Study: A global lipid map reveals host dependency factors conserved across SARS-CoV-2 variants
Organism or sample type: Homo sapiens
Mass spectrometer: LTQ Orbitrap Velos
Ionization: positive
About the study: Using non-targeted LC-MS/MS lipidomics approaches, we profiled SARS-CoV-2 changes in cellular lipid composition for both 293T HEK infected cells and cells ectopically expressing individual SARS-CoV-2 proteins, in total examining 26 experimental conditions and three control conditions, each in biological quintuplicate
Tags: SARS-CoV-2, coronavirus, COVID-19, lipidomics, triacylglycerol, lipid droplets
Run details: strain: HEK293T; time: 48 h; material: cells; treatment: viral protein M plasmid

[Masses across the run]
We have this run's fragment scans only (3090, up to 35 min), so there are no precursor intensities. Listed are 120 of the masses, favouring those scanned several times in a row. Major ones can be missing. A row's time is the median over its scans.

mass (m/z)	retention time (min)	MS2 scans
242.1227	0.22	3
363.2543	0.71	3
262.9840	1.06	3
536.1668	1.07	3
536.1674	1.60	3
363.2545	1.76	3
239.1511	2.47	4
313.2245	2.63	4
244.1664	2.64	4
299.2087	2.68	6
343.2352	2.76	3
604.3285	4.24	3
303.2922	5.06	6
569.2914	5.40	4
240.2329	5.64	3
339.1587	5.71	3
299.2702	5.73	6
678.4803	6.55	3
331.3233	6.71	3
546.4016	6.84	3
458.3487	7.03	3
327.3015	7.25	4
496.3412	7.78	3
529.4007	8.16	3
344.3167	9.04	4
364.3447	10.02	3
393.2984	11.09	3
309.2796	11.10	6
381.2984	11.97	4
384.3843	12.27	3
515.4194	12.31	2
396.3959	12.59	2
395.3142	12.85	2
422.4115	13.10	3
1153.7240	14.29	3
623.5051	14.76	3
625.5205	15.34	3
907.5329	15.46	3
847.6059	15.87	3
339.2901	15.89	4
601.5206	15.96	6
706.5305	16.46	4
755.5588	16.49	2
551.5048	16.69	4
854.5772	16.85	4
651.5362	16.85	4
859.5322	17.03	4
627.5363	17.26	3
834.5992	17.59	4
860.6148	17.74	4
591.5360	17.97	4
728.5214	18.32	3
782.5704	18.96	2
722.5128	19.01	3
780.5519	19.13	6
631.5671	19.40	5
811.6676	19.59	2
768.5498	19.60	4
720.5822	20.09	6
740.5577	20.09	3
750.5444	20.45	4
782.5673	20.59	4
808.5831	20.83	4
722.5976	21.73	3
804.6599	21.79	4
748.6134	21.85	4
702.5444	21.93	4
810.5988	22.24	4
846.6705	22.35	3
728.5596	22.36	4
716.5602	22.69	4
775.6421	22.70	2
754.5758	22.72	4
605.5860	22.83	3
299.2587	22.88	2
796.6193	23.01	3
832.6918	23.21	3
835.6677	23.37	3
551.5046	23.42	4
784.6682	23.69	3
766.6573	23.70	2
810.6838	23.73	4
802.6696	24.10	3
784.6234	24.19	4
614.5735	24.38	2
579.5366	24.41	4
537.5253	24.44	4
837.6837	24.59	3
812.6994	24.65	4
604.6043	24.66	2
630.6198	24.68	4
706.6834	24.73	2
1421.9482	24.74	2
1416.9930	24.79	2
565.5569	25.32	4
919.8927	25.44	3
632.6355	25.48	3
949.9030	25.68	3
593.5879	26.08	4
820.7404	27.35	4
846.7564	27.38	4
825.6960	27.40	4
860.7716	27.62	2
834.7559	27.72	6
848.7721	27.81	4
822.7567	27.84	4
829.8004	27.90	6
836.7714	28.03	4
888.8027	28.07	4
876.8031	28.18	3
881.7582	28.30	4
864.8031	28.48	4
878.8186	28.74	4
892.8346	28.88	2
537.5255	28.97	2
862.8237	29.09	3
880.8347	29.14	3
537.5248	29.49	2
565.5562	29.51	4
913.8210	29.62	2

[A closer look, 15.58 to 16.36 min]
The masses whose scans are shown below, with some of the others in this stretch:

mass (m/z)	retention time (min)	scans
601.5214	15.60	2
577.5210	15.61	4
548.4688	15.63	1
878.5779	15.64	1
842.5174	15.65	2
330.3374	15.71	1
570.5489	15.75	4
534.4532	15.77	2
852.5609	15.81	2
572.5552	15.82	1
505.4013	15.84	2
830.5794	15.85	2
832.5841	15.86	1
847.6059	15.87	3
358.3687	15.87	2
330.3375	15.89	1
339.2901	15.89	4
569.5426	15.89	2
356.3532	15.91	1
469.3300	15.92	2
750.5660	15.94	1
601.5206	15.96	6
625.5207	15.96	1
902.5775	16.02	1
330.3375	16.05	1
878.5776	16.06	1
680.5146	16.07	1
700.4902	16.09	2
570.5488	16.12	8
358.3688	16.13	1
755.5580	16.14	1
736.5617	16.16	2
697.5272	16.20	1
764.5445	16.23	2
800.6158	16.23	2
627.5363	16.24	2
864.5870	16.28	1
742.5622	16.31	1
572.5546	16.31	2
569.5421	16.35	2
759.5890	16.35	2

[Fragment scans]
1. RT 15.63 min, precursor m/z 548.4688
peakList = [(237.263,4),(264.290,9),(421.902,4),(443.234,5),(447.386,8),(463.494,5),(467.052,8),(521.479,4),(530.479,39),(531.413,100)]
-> Tentative composition C34H62NO4+. This scan alone may not settle the call. Much of the strong signal is not assigned to this ion.

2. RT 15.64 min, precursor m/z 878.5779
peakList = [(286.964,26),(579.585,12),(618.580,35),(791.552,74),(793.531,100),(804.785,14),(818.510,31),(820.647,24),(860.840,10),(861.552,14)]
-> Tentative composition C45H85NO13P+. This scan alone may not settle the call.

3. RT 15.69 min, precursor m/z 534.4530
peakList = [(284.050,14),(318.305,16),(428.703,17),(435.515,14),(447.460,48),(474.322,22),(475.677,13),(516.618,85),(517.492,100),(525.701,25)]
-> Tentative composition C33H60NO4+. This scan alone may not settle the call. Much of the strong signal is not assigned to this ion.

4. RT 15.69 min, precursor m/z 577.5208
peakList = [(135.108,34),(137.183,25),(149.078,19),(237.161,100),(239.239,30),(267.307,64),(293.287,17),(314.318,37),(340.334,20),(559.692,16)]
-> Composition C37H69O4+; not identified further. This scan alone may not settle the call. Much of the strong signal is not assigned to this ion.

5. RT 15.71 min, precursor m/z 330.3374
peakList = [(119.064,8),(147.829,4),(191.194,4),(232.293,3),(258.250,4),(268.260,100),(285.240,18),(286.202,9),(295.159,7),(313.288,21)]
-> Tentative composition C20H44NO2+. Much of the strong signal is not assigned to this ion.

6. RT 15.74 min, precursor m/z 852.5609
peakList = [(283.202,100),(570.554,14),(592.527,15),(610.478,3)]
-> Tentative composition C43H83NO13P+. This scan alone may not settle the call.

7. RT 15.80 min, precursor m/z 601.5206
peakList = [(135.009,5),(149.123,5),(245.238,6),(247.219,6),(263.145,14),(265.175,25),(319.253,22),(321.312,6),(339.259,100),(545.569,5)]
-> Tentative composition C39H69O4+. Much of the strong signal is not assigned to this ion.

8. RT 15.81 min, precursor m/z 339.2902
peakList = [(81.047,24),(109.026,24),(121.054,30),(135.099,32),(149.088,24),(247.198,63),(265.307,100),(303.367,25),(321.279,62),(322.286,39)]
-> Tentative composition C21H39O3+. Much of the strong signal is not assigned to this ion.

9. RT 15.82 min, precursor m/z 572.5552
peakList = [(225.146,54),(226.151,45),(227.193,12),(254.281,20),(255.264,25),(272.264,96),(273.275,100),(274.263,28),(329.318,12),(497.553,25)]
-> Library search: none. No confident formula.

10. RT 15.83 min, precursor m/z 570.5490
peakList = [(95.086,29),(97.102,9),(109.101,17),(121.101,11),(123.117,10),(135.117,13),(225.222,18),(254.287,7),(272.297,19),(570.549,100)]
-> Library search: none. No confident formula. Low-mass fragments fit 135.117 C10H15+, 123.117 C9H15+, 121.101 C9H13+, 109.101 C8H13+, 97.102 C7H13+, 95.086 C7H11+.

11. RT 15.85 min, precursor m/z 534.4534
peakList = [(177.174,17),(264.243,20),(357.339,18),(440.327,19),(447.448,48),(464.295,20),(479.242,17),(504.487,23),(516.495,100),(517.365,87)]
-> Tentative composition C33H60NO4+. This scan alone may not settle the call. Much of the strong signal is not assigned to this ion.

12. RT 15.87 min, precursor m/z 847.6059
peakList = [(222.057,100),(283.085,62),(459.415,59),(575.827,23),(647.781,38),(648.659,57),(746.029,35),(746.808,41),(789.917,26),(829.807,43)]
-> Tentative composition C48H83N2O10+.

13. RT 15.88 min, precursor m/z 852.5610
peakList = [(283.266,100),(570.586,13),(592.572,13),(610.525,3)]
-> Tentative composition C43H83NO13P+. This scan alone may not settle the call.

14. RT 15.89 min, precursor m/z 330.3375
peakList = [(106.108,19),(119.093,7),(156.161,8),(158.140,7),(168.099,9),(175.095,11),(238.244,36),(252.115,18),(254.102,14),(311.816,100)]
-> Tentative composition C20H44NO2+. Much of the strong signal is not assigned to this ion.

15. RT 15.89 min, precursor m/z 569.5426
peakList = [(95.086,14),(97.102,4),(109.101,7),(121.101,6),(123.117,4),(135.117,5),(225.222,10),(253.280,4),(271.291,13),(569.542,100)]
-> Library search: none. No confident formula. Low-mass fragments fit 135.117 C10H15+, 123.117 C9H15+, 121.101 C9H13+, 109.101 C8H13+, 97.102 C7H13+, 95.086 C7H11+.

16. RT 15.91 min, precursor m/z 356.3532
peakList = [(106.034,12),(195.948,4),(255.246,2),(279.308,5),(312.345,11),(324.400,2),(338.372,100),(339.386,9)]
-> Composition C22H46NO2+; not identified further. Much of the strong signal is not assigned to this ion.

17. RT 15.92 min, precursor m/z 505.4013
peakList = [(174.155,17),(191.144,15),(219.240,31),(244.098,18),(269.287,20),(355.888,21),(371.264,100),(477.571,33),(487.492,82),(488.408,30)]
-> Tentative composition C30H53N2O4+. This scan alone may not settle the call. Much of the strong signal is not assigned to this ion.

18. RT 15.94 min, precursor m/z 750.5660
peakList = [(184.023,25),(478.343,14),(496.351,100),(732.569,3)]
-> Tentative composition C40H81NO9P+. This scan alone may not settle the call.

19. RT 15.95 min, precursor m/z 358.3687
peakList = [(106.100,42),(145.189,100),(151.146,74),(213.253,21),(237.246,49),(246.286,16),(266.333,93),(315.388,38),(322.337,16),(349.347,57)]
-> Tentative composition C22H48NO2+.

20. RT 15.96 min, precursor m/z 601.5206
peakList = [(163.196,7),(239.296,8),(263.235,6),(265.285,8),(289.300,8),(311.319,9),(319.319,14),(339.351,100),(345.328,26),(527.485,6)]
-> Tentative composition C39H69O4+. Much of the strong signal is not assigned to this ion.

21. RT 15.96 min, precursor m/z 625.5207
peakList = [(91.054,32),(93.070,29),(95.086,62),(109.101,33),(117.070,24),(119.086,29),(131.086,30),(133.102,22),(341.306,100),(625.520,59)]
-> Tentative composition C41H69O4+.
Peak formulas, by exact mass:
91.054 C7H7+
93.070 C7H9+
95.086 C7H11+
109.101 C8H13+
117.070 C9H9+
119.086 C9H11+
131.086 C10H11+
133.102 C10H13+
341.306 C21H41O3+
625.520 precursor

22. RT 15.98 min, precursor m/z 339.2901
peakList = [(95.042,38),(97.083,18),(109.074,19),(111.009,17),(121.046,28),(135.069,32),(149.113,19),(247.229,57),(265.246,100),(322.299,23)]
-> Tentative composition C21H39O3+. This scan alone may not settle the call. Much of the strong signal is not assigned to this ion.

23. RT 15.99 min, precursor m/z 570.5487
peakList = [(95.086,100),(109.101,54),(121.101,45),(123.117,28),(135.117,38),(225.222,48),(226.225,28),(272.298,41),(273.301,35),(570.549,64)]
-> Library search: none. Tentative formulas, best first: C35H72NO4+ 0.11. Low-mass fragments fit 135.117 C10H15+, 123.117 C9H15+, 121.101 C9H13+, 109.101 C8H13+, 95.086 C7H11+.

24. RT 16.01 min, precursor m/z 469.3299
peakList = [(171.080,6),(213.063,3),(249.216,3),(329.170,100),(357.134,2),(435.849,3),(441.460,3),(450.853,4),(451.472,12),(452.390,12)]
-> Tentative composition C28H46NaO4+. This ion alone may not settle the call.

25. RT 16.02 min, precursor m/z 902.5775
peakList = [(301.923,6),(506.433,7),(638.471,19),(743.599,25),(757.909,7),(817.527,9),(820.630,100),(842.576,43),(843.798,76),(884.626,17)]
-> Tentative composition C47H85NO13P+. Much of the strong signal is not assigned to this ion.

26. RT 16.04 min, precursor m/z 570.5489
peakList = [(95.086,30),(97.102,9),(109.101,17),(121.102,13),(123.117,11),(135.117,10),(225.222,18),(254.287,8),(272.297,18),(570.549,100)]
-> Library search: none. No confident formula. Low-mass fragments fit 135.117 C10H15+, 123.117 C9H15+, 121.102 C9H13+, 109.101 C8H13+, 97.102 C7H13+, 95.086 C7H11+.

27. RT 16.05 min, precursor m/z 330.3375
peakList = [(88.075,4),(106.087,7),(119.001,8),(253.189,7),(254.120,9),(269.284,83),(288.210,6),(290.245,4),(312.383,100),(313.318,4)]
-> Composition C20H44NO2+; not identified further. Much of the strong signal is not assigned to this ion.

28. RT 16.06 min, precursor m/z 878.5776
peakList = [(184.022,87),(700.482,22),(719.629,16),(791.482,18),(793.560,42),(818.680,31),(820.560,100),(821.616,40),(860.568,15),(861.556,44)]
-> Tentative composition C45H85NO13P+. This scan alone may not settle the call.

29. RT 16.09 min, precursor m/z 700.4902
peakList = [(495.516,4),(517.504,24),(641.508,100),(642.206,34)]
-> Composition C36H72NNaO8P+; not identified further. This scan alone may not settle the call. Much of the strong signal is not assigned to this ion.

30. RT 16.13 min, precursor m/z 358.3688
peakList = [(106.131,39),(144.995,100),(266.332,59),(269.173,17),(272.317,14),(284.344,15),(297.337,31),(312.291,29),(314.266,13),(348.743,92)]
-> Tentative composition C22H48NO2+.

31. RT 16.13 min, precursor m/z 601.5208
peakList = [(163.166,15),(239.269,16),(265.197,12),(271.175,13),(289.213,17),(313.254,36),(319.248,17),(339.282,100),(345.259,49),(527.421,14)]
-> Composition C39H69O4+; not identified further. This scan alone may not settle the call. Much of the strong signal is not assigned to this ion.

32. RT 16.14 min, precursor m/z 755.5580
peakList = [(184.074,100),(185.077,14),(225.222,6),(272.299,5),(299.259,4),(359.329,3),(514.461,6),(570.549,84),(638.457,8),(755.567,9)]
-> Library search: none. Tentative formulas, best first: C45H75N2O7+ 0.08.

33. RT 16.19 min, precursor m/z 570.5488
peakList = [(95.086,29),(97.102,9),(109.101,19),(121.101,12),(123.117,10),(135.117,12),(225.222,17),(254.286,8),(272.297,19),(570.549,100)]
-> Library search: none. No confident formula. Low-mass fragments fit 135.117 C10H15+, 123.117 C9H15+, 121.101 C9H13+, 109.101 C8H13+, 97.102 C7H13+, 95.086 C7H11+.

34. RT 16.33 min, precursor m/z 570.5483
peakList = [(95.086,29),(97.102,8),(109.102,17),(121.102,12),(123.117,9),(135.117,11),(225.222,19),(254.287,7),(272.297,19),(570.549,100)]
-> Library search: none. No confident formula. Low-mass fragments fit 135.117 C10H15+, 123.117 C9H15+, 121.102 C9H13+, 109.102 C8H13+, 97.102 C7H13+, 95.086 C7H11+.

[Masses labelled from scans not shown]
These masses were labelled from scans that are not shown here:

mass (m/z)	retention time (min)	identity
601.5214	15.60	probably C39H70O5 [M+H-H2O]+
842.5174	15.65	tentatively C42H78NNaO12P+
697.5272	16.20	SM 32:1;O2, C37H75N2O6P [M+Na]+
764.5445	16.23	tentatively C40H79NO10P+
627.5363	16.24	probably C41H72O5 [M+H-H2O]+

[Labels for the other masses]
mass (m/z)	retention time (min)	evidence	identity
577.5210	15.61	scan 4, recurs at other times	probably C37H69O4+ (the spectrum may be mixed) (perhaps background, or a peak's tail)
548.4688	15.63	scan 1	tentatively C34H62NO4+ (the spectrum may be mixed)
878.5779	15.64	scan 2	tentatively C45H85NO13P+
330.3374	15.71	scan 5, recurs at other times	tentatively C20H44NO2+ (the spectrum may be mixed) (perhaps background, or a peak's tail)
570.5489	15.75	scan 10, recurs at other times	unassigned (perhaps background, or a peak's tail)
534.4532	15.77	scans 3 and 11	tentatively C33H60NO4+ (the spectrum may be mixed)
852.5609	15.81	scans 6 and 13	tentatively C43H83NO13P+
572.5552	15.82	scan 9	unassigned
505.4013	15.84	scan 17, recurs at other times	tentatively C30H53N2O4+ (the spectrum may be mixed) (perhaps background, or a peak's tail)
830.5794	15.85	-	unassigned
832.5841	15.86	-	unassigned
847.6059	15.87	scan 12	tentatively C48H83N2O10+
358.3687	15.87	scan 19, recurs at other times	tentatively C22H48NO2+ (perhaps background, or a peak's tail)
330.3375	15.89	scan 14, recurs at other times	tentatively C20H44NO2+ (the spectrum may be mixed) (perhaps background, or a peak's tail)
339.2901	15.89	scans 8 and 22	tentatively C21H39O3+ (the spectrum may be mixed)
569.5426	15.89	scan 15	unassigned
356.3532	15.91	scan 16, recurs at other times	probably C22H46NO2+ (the spectrum may be mixed) (perhaps background, or a peak's tail)
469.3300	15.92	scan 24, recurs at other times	tentatively C28H46NaO4+ (perhaps background, or a peak's tail)
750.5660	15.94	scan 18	tentatively C40H81NO9P+
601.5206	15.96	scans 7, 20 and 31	tentatively C39H69O4+ (the spectrum may be mixed)
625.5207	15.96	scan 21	tentatively C41H69O4+
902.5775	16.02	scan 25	tentatively C47H85NO13P+ (the spectrum may be mixed)
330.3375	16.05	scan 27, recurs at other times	probably C20H44NO2+ (the spectrum may be mixed) (perhaps background, or a peak's tail)
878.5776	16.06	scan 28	tentatively C45H85NO13P+
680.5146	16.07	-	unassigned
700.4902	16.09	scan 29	probably C36H72NNaO8P+ (the spectrum may be mixed)
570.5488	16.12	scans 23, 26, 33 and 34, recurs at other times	unassigned (perhaps background, or a peak's tail)
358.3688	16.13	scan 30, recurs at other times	tentatively C22H48NO2+ (perhaps background, or a peak's tail)
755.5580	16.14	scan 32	unassigned
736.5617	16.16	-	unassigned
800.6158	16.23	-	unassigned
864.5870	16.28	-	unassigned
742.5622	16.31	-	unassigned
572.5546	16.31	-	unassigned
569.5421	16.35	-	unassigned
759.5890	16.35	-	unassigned